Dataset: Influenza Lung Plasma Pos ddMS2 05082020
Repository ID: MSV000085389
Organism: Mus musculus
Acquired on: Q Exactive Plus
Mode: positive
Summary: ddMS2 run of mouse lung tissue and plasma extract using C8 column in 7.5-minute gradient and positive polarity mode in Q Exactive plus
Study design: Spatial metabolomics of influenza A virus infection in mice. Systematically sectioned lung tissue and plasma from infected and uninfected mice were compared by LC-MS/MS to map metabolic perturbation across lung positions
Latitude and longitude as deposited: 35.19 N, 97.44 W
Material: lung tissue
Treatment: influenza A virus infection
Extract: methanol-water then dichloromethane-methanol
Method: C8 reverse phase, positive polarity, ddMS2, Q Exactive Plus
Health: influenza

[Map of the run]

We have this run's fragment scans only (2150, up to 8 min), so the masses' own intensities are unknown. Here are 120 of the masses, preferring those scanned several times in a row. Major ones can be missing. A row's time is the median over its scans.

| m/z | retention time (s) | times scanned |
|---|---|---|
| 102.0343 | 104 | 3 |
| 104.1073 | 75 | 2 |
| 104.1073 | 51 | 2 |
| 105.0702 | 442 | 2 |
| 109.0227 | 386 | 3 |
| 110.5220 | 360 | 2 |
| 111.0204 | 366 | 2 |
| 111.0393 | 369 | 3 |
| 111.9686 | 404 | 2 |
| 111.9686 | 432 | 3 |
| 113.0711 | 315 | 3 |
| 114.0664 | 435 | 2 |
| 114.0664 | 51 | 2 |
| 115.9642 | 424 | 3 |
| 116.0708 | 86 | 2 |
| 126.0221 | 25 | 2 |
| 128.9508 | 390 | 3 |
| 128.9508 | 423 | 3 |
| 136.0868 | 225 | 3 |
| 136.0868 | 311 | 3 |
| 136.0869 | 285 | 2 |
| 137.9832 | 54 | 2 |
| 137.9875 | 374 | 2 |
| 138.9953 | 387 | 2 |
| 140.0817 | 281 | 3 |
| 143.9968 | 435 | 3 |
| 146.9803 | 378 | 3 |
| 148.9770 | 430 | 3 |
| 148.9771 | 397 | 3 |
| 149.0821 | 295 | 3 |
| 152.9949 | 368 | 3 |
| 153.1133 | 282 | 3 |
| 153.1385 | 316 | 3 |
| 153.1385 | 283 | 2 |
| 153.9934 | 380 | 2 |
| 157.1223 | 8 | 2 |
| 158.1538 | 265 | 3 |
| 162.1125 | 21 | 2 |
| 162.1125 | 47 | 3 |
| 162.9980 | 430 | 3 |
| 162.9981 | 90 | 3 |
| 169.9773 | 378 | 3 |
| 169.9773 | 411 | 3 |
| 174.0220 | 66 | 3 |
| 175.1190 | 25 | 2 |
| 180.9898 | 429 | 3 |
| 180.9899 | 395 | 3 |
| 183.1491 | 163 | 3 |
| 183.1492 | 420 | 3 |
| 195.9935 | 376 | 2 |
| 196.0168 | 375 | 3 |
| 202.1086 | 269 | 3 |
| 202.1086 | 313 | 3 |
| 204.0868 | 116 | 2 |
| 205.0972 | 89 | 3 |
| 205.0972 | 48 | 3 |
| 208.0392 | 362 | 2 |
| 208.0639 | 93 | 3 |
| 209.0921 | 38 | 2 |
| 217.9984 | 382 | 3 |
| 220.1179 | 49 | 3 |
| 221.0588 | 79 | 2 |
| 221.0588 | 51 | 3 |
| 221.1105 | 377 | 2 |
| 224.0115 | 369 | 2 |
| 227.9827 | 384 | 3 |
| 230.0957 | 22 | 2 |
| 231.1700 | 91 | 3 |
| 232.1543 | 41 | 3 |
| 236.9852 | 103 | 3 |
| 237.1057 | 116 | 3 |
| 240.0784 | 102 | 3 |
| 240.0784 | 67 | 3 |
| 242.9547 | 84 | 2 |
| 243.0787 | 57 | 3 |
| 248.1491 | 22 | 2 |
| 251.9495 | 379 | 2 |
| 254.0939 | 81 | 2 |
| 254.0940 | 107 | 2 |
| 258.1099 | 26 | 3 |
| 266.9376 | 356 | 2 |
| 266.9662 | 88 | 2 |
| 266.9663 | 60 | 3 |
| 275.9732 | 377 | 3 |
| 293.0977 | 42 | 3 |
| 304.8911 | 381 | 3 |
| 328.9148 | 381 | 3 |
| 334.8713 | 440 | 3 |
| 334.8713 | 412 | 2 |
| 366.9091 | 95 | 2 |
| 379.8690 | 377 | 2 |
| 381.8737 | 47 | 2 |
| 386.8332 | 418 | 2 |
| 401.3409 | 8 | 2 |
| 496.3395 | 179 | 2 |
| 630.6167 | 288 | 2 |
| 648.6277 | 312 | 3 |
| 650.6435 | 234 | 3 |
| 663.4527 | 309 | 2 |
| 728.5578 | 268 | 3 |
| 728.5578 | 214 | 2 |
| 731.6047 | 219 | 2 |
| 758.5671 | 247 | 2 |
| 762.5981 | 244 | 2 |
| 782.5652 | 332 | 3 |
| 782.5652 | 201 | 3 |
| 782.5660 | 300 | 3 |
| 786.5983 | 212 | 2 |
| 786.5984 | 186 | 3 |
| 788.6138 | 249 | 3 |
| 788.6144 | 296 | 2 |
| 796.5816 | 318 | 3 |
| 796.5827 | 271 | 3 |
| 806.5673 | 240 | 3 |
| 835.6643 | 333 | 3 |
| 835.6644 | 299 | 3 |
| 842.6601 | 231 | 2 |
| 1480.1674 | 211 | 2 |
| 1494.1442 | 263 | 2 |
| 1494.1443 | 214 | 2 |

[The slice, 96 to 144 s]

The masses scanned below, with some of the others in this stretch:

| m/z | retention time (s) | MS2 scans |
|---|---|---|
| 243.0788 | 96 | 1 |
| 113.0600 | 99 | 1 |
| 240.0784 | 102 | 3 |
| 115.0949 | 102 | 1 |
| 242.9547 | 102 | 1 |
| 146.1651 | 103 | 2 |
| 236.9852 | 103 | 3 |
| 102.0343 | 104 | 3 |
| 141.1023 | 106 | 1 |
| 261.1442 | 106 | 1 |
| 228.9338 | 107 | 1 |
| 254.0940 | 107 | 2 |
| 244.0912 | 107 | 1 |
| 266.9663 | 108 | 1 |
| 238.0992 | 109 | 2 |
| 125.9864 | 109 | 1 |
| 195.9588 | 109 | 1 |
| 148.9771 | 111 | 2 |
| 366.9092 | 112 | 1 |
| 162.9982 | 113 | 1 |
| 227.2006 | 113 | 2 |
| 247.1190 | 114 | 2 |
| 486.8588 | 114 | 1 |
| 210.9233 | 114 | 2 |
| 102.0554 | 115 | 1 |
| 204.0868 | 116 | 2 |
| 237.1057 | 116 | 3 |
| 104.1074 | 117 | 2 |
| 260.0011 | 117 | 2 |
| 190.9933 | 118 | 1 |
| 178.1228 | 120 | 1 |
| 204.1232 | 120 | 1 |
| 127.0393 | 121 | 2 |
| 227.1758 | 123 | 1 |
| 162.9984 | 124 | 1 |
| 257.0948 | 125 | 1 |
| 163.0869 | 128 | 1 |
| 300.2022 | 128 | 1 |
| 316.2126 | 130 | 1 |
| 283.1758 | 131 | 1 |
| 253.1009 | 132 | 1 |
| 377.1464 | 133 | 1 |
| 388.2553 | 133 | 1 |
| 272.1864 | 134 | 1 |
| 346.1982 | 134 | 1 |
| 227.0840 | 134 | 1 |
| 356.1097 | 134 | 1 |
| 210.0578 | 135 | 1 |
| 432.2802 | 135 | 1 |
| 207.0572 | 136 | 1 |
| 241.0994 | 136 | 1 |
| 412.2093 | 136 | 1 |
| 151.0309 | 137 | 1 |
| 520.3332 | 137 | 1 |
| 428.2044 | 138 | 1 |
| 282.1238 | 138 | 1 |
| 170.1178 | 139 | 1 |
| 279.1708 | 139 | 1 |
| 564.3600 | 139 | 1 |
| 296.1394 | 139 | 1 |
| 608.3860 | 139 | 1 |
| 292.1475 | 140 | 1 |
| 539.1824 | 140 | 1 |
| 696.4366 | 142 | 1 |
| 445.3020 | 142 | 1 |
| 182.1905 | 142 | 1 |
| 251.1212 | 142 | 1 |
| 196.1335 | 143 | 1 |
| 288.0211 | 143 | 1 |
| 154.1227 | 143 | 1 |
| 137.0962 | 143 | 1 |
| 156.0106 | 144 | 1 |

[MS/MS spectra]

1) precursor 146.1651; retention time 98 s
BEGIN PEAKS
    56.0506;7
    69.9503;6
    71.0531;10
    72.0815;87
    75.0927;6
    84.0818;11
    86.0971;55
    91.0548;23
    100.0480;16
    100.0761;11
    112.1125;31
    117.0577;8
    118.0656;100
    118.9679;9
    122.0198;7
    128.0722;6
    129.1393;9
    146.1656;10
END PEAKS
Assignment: Best structure, with high confidence: spermidine, NCCCCNCCCN (C7H19N3, [M+H]+).

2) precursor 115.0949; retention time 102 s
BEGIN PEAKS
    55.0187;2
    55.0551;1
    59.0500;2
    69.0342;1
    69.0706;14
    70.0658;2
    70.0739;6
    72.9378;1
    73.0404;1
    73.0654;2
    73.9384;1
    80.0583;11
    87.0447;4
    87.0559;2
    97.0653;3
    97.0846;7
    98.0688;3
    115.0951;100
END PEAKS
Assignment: Ion formula probably C6H12NO+. What was isolated is the M+1 isotope of that ion.

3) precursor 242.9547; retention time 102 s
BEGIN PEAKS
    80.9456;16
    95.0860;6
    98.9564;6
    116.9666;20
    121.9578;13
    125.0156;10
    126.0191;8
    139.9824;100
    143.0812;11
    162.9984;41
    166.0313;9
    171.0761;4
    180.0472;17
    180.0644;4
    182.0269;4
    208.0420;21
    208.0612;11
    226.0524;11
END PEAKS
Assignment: Precursor loses SO3 to 162.9984.

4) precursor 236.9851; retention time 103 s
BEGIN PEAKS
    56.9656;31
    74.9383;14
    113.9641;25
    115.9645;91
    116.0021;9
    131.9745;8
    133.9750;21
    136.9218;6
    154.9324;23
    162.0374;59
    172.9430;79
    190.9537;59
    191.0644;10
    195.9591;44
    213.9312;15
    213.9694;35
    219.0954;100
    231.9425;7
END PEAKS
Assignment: Likely inorganic or metal-containing ion. A better scan would help confirm this.

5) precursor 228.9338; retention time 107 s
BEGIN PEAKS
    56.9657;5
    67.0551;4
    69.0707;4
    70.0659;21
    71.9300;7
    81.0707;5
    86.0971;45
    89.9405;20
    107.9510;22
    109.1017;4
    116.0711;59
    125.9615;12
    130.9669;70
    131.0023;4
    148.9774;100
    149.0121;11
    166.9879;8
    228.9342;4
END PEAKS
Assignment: Likely iron adduct ion: FeC2H7NO6S+.

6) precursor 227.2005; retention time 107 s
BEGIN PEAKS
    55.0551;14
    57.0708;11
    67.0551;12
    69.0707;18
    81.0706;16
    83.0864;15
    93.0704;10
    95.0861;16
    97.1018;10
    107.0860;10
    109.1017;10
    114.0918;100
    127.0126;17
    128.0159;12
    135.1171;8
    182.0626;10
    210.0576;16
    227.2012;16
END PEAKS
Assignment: Ion formula C14H27O2+; adduct and structure open. A better scan would help confirm this. Much of the strong signal is not assigned to this ion.

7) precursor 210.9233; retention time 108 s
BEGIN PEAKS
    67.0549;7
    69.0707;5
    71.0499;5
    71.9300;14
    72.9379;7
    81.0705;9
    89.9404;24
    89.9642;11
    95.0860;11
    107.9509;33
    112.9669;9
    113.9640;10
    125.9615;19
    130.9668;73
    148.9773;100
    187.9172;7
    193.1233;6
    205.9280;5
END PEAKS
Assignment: Likely inorganic or metal-containing ion.

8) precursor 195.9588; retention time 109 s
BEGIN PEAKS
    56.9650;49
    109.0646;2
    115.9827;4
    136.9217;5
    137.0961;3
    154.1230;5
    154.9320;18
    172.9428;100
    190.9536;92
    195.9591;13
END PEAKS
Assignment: Likely inorganic or metal-containing ion.

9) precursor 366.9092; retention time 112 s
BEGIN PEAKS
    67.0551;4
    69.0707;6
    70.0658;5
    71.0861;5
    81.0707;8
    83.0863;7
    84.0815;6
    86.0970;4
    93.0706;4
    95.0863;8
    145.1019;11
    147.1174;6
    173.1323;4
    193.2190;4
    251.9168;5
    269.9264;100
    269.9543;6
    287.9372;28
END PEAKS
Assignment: By mass alone: 147.1174 C11H15+, 145.1019 C11H13+, 95.0863 C7H11+, 84.0815 C5H10N+, 83.0863 C6H11+, 81.0707 C6H9+, 71.0861 C5H11+, 70.0658 C4H8N+, 69.0707 C5H9+.

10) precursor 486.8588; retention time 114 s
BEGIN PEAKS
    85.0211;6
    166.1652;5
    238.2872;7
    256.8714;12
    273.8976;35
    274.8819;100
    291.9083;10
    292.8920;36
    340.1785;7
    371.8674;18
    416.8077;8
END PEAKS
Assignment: Likely inorganic or metal-containing ion.

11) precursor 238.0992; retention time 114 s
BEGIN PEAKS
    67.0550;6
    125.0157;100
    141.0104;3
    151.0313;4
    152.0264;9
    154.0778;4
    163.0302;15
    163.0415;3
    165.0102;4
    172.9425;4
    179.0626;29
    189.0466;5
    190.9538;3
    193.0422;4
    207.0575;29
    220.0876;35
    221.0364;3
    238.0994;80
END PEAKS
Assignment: Ion formula C13H17ClNO+; adduct and structure open. Likely class: Benzene and substituted derivatives.
Annotated peaks: 238.0994: C13H17ClNO+ (precursor); 207.0575: C12H12ClO+ loss of CH5N; 193.0422: C11H10ClO+ loss of C2H7N; 189.0466: C12H10Cl+; 179.0626: C11H12Cl+ loss of C2H5NO; 152.0264: C8H7ClN+ loss of C5H10O; 151.0313: C9H8Cl+ loss of C4H9NO; 125.0157: C7H6Cl+ loss of C6H11NO; 67.0550: C5H7+ loss of C8H10ClNO

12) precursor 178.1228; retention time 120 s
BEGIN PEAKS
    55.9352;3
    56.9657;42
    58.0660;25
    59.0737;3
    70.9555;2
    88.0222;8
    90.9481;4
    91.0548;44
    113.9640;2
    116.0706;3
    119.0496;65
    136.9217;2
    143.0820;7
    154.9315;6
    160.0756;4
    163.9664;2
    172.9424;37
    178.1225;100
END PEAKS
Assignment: Ion formula C11H16NO+; adduct and structure open.
Annotated peaks: 178.1225: C11H16NO+ (precursor); 119.0496: C8H7O+ loss of C3H9N; 91.0548: C7H7+ loss of C4H9NO; 58.0660: C3H8N+ loss of C8H8O
Possible structures for C11H16NO [M]+ (probability): (2-formylphenyl)methyl-trimethylazanium, C[N+](C)(C)Cc1ccccc1C=O, p=0.35; (3-formylphenyl)methyl-trimethylazanium, C[N+](C)(C)Cc1cccc(C=O)c1, p=0.12; trimethyl(phenacyl)azanium, C[N+](C)(C)CC(=O)c1ccccc1, p=0.12; (4-formylphenyl)methyl-trimethylazanium, C[N+](C)(C)Cc1ccc(C=O)cc1, p=0.05; [(E)-2-(4-hydroxyphenyl)ethenyl]-trimethylazanium, C[N+](C)(C)C=Cc1ccc(O)cc1, p=0.03; other, p=0.33

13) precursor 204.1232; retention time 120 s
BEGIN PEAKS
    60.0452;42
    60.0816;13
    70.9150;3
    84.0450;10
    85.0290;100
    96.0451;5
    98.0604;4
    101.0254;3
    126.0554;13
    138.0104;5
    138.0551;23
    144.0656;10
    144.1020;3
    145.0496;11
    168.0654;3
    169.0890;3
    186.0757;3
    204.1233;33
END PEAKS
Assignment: Tentatively Acetylcarnitine, CC(=O)OC(CC(=O)O)C[N+](C)(C)C or a related isomer (C9H18NO4, [M]+).
Annotated peaks: 204.1233: C9H18NO4+ (precursor); 145.0496: C6H9O4+ loss of C3H9N; 144.0656: C6H10NO3+ loss of C3H8O; 138.0551: C7H8NO2+; 126.0554: C6H8NO2+; 98.0604: C5H8NO+ loss of C4H10O3; 96.0451: C5H6NO+; 85.0290: C4H5O2+ loss of C5H13NO2; 84.0450: C4H6NO+ loss of C5H12O3; 60.0816: C3H10N+ loss of C6H8O4; 60.0452: C2H6NO+ loss of C7H12O3

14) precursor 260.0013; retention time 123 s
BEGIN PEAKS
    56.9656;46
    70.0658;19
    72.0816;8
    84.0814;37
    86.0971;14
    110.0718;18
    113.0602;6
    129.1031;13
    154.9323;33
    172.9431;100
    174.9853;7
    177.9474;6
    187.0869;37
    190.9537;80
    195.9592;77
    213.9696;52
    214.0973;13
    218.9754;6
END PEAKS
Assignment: Likely inorganic or metal-containing ion.

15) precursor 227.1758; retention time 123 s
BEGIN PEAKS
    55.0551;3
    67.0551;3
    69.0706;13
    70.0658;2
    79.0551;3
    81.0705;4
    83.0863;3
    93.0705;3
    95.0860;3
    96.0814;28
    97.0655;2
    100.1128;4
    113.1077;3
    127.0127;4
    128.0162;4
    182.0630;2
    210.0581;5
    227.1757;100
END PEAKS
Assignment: Ion formula C12H23N2O2+; adduct and structure open. A better scan would help confirm this.
Annotated peaks: 227.1757: C12H23N2O2+ (precursor); 113.1077: C6H13N2+ loss of C6H10O2; 100.1128: C6H14N+ loss of C6H9NO2; 97.0655: C6H9O+ loss of C6H14N2O; 96.0814: C6H10N+ loss of C6H13NO2; 95.0860: C7H11+ loss of C5H12N2O2; 93.0705: C7H9+ loss of C5H14N2O2; 83.0863: C6H11+ loss of C6H12N2O2; 81.0705: C6H9+ loss of C6H14N2O2; 79.0551: C6H7+ loss of C6H16N2O2; 70.0658: C4H8N+ loss of C8H15NO2; 69.0706: C5H9+ loss of C7H14N2O2; 67.0551: C5H7+ loss of C7H16N2O2; 55.0551: C4H7+ loss of C8H16N2O2

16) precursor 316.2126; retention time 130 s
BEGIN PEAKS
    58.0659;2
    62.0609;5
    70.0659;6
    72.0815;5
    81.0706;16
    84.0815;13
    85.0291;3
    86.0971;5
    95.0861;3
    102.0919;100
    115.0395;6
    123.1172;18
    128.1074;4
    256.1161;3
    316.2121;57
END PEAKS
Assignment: Likely formula C16H29NO5 ([M+H]+, ion C16H30NO5+).
Annotated peaks: 316.2121: C16H30NO5+ (precursor); 128.1074: C7H14NO+ loss of C9H16O4; 123.1172: C9H15+ loss of C7H15NO5; 115.0395: C5H7O3+; 102.0919: C5H12NO+; 86.0971: C5H12N+; 84.0815: C5H10N+; 81.0706: C6H9+; 72.0815: C4H10N+; 70.0659: C4H8N+; 62.0609: C2H8NO+
Possible structures for C16H29NO5 [M+H]+ (probability): COC(=O)CCC(=O)OCCN1C(C)(C)CC(O)CC1(C)C, p=0.10; CC1(C)CC(OC(=O)CCCC(=O)O)CC(C)(C)N1CCO (in silico), p=0.04; COC(=O)CCC(=O)OC1CC(C)(C)N(CCO)C(C)(C)C1 (in silico), p=0.04; other, p=0.82

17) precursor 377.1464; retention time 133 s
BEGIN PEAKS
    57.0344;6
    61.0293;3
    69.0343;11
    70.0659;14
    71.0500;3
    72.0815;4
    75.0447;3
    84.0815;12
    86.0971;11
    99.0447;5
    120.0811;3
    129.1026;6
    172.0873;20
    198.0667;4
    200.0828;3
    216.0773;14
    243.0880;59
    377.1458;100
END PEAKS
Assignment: Level 3: C17H20N4O6 | [M+H]+ | Riboflavin or isomer | C(O)(Cn1c2nc(=O)[nH]c(=O)c-2nc2cc(C)c(C)cc21)C(O)C(O)CO.
Annotated peaks: 377.1458: C17H21N4O6+ (precursor); 216.0773: C11H10N3O2+ loss of C6H11NO4; 200.0828: C11H10N3O+ loss of C6H11NO5; 198.0667: C11H8N3O+ loss of C6H13NO5; 172.0873: C10H10N3+; 99.0447: C5H7O2+; 75.0447: C3H7O2+; 71.0500: C4H7O+; 69.0343: C4H5O+; 61.0293: C2H5O2+; 57.0344: C3H5O+

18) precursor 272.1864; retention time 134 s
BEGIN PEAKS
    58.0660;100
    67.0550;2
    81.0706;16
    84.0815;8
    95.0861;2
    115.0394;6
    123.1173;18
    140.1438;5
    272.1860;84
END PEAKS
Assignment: Likely formula C14H25NO4 ([M+H]+, ion C14H26NO4+). Likely class: Fatty Acyls.
Annotated peaks: 272.1860: C14H26NO4+ (precursor); 140.1438: C9H18N+ loss of C5H8O4; 123.1173: C9H15+ loss of C5H11NO4; 115.0394: C5H7O3+ loss of C9H19NO; 84.0815: C5H10N+ loss of C9H16O4; 81.0706: C6H9+ loss of C8H17NO4; 58.0660: C3H8N+
Possible structures for C14H25NO4 [M+H]+ (probability): COC(=O)CCC(=O)OC1CC(C)(C)NC(C)(C)C1, p=0.25; CC1(C)CC(OC(=O)CCCC(=O)O)CC(C)(C)N1, p=0.23; CC(CC(=O)OC1CC(C)(C)NC(C)(C)C1)C(=O)O, p=0.04; other, p=0.48

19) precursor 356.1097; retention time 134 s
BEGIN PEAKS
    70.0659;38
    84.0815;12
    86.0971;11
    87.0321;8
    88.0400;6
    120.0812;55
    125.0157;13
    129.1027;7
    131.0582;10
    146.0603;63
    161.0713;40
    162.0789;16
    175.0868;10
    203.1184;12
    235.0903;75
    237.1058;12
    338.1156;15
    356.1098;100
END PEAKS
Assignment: Ranked ion formulas (unconfirmed): C15H22N3O3S2+, score 0.29. By mass alone: 120.0812 C8H10N+, 88.0400 C3H6NO2+, 86.0971 C5H12N+, 84.0815 C5H10N+, 70.0659 C4H8N+.

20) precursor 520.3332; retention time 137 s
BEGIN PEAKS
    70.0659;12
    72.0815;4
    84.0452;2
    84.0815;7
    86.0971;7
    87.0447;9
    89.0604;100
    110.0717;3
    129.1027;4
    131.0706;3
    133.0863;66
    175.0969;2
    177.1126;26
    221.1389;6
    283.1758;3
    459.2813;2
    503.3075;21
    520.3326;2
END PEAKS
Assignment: Ion formula C22H50NO12+; adduct and structure open.
Annotated peaks: 520.3326: C22H50NO12+ (precursor); 503.3075: C22H47O12+ loss of NH3; 221.1389: C10H21O5+; 177.1126: C8H17O4+; 133.0863: C6H13O3+; 89.0604: C4H9O2+; 87.0447: C4H7O2+

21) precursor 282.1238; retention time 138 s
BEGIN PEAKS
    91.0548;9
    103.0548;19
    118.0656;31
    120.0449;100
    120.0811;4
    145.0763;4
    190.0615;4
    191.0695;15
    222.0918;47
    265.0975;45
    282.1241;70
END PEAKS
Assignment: Ion formula probably C16H16N3O2+.
Annotated peaks: 282.1241: C16H16N3O2+ (precursor); 265.0975: C16H13N2O2+ loss of NH3; 222.0918: C15H12NO+ loss of CH4N2O; 191.0695: C9H9N3O2+•; 190.0615: C9H8N3O2+ loss of C7H8; 120.0449: C7H6NO+ loss of C9H10N2O; 118.0656: C8H8N+ loss of C8H8N2O2; 103.0548: C8H7+ loss of C8H9N3O2; 91.0548: C7H7+ loss of C9H9N3O2

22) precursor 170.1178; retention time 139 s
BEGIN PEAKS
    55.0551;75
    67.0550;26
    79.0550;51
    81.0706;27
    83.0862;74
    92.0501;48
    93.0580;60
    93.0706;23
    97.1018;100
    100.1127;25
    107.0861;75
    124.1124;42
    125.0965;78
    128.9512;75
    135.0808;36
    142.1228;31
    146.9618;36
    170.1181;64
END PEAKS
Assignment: Ion formula C9H16NO2+; adduct and structure open.
Annotated peaks: 170.1181: C9H16NO2+ (precursor); 142.1228: C8H16NO+ loss of CO; 135.0808: C9H11O+ loss of H2O + NH3; 125.0965: C8H13O+ loss of CH3NO; 124.1124: C8H14N+ loss of CH2O2; 107.0861: C8H11+ loss of CH5NO2; 100.1127: C6H14N+ loss of C3H2O2; 97.1018: C7H13+ loss of C2H3NO2; 93.0706: C7H9+ loss of C2H7NO2; 93.0580: C6H7N+•; 92.0501: C6H6N+; 83.0862: C6H11+ loss of C3H5NO2; 81.0706: C6H9+ loss of C3H7NO2; 79.0550: C6H7+ loss of C3H9NO2; 67.0550: C5H7+ loss of C4H9NO2; 55.0551: C4H7+ loss of C5H9NO2

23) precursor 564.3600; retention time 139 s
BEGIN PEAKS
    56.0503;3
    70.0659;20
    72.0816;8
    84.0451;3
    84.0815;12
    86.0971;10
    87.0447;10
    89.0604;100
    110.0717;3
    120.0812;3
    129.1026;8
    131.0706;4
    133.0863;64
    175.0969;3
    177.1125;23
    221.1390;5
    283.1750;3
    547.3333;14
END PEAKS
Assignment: Ion formula C24H54NO13+; adduct and structure open.
Annotated peaks: 547.3333: C24H51O13+ loss of NH3; 221.1390: C10H21O5+; 177.1125: C8H17O4+; 133.0863: C6H13O3+; 131.0706: C6H11O3+; 89.0604: C4H9O2+; 87.0447: C4H7O2+

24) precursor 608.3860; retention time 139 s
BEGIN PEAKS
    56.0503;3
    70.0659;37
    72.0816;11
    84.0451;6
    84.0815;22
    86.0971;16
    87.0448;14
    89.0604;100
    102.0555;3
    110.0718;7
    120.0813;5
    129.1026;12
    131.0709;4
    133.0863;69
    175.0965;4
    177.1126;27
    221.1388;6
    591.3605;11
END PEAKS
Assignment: Ion formula C26H58NO14+; adduct and structure open.
Annotated peaks: 591.3605: C26H55O14+ loss of NH3; 221.1388: C10H21O5+; 177.1126: C8H17O4+; 133.0863: C6H13O3+; 89.0604: C4H9O2+; 87.0448: C4H7O2+

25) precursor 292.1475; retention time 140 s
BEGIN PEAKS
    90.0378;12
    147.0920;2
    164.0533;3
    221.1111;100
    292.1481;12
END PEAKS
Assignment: Ranked ion formulas (unconfirmed): C15H22N3OS+, score 0.87. The first would be C15H21N3OS as [M+H]+. Assuming C15H22N3OS+: assigned ions: 221.1111 C12H17N2S+, 90.0378 C3H8NS+.

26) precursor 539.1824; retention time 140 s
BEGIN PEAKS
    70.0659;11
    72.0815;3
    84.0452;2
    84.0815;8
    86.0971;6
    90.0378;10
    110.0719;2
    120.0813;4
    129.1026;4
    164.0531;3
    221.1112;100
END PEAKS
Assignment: By mass alone: 86.0971 C5H12N+, 84.0815 C5H10N+, 70.0659 C4H8N+.

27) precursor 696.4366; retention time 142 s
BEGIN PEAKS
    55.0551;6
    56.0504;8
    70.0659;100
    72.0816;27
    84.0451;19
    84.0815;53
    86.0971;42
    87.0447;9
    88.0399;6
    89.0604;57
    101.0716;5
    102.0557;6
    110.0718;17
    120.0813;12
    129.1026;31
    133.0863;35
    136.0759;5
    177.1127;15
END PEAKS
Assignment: Ion formula probably C30H66NO16+.
Annotated peaks: 177.1127: C8H17O4+; 133.0863: C6H13O3+; 89.0604: C4H9O2+; 87.0447: C4H7O2+; 55.0551: C4H7+

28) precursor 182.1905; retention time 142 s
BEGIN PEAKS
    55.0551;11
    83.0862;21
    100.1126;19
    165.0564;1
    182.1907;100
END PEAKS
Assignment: Ion formula C12H24N+; adduct and structure open. Likely class: Organonitrogen compounds.
Annotated peaks: 182.1907: C12H24N+ (precursor); 100.1126: C6H14N+ loss of C6H10; 83.0862: C6H11+ loss of C6H13N; 55.0551: C4H7+ loss of C8H17N

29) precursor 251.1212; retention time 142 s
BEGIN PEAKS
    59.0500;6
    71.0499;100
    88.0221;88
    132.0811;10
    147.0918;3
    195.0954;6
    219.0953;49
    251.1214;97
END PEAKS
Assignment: Best formula C13H18N2OS as [M+H]+; not identified further.
Annotated peaks: 251.1214: C13H19N2OS+ (precursor); 219.0953: C12H15N2S+ loss of CH4O; 195.0954: C10H15N2S+ loss of C3H4O; 132.0811: C9H10N+ loss of C4H9NOS; 88.0221: C3H6NS+ loss of C10H13NO; 71.0499: C4H7O+ loss of C9H12N2S; 59.0500: C3H7O+ loss of C10H12N2S

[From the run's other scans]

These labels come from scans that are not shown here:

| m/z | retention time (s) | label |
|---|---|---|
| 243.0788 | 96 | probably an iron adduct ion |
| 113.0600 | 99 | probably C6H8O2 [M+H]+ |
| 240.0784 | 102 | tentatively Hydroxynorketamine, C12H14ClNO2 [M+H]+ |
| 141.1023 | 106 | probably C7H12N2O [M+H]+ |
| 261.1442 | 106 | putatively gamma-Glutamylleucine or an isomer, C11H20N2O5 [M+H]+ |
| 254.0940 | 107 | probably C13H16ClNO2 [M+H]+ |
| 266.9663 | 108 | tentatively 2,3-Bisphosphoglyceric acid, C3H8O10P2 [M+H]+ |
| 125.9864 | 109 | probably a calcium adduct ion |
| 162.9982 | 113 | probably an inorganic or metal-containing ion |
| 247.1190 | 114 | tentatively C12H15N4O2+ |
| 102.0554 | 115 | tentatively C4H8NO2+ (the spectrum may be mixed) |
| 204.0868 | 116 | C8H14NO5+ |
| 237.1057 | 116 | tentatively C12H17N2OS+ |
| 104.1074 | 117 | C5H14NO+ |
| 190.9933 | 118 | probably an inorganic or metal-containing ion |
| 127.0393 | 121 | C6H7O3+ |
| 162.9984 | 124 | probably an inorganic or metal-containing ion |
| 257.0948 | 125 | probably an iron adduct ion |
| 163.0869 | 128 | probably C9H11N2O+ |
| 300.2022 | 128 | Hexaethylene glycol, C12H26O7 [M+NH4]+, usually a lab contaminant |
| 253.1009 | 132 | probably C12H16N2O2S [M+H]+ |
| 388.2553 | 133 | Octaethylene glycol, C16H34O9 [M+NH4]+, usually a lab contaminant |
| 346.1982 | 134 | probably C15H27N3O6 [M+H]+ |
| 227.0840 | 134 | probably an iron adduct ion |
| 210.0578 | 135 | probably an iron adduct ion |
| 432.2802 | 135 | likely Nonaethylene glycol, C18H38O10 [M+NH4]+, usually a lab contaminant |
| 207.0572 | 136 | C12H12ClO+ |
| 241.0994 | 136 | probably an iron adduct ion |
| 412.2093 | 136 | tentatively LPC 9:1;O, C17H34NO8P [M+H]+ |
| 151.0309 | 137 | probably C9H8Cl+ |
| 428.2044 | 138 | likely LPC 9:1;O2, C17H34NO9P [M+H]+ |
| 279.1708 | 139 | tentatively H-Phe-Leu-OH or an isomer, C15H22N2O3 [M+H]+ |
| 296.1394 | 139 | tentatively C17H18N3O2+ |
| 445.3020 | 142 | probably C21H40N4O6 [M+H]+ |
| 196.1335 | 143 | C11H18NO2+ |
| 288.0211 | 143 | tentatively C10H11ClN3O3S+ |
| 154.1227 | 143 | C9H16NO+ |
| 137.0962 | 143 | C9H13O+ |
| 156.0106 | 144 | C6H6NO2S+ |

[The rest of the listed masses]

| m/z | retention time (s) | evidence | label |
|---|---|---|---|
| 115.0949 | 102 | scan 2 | perhaps an isotope peak of C6H12NO+ |
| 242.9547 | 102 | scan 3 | unknown |
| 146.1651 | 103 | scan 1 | likely spermidine, C7H19N3 [M+H]+ |
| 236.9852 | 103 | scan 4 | probably an inorganic or metal-containing ion |
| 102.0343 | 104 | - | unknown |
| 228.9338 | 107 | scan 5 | probably an iron adduct ion |
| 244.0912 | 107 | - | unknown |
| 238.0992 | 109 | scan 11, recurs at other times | C13H17ClNO+ (perhaps background, or a peak's tail) |
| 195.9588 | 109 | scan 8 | probably an inorganic or metal-containing ion |
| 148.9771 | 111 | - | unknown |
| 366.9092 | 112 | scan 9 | unknown |
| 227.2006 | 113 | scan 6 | probably C14H27O2+ (the spectrum may be mixed) |
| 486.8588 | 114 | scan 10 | probably an inorganic or metal-containing ion |
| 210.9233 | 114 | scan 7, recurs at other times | probably an inorganic or metal-containing ion (perhaps background, or a peak's tail) |
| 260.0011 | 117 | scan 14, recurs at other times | probably an inorganic or metal-containing ion (perhaps background, or a peak's tail) |
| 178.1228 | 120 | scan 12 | C11H16NO+ |
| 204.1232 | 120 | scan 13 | tentatively Acetylcarnitine or an isomer, C9H18NO4 [M]+ |
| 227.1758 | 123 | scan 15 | probably C12H23N2O2+ |
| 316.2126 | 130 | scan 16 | probably C16H29NO5 [M+H]+ |
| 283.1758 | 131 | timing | probably [M+H]+ of the molecule that gives 300.2022 (Hexaethylene glycol), usually a lab contaminant |
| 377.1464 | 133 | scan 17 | tentatively Riboflavin or an isomer, C17H20N4O6 [M+H]+ |
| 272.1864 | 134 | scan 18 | probably C14H25NO4 [M+H]+ |
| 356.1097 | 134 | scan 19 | unknown |
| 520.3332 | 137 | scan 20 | C22H50NO12+, in a PEG-type series, so probably a contaminant |
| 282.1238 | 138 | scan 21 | tentatively C16H16N3O2+ |
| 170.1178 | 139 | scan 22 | C9H16NO2+ |
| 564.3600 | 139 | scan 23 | C24H54NO13+, in a PEG-type series, so probably a contaminant |
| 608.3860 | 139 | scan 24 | C26H58NO14+, in a PEG-type series, so probably a contaminant |
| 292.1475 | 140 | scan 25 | unknown |
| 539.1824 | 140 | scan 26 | unknown |
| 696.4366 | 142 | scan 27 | tentatively C30H66NO16+, in a PEG-type series, so probably a contaminant |
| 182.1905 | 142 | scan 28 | C12H24N+ |
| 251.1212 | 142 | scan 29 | probably C13H18N2OS [M+H]+ |

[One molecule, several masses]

- At 128 s, 2 masses probably come from one molecule, Hexaethylene glycol (C12H26O7), usually a lab contaminant: 300.2022 [M+NH4]+ and 283.1758 [M+H]+.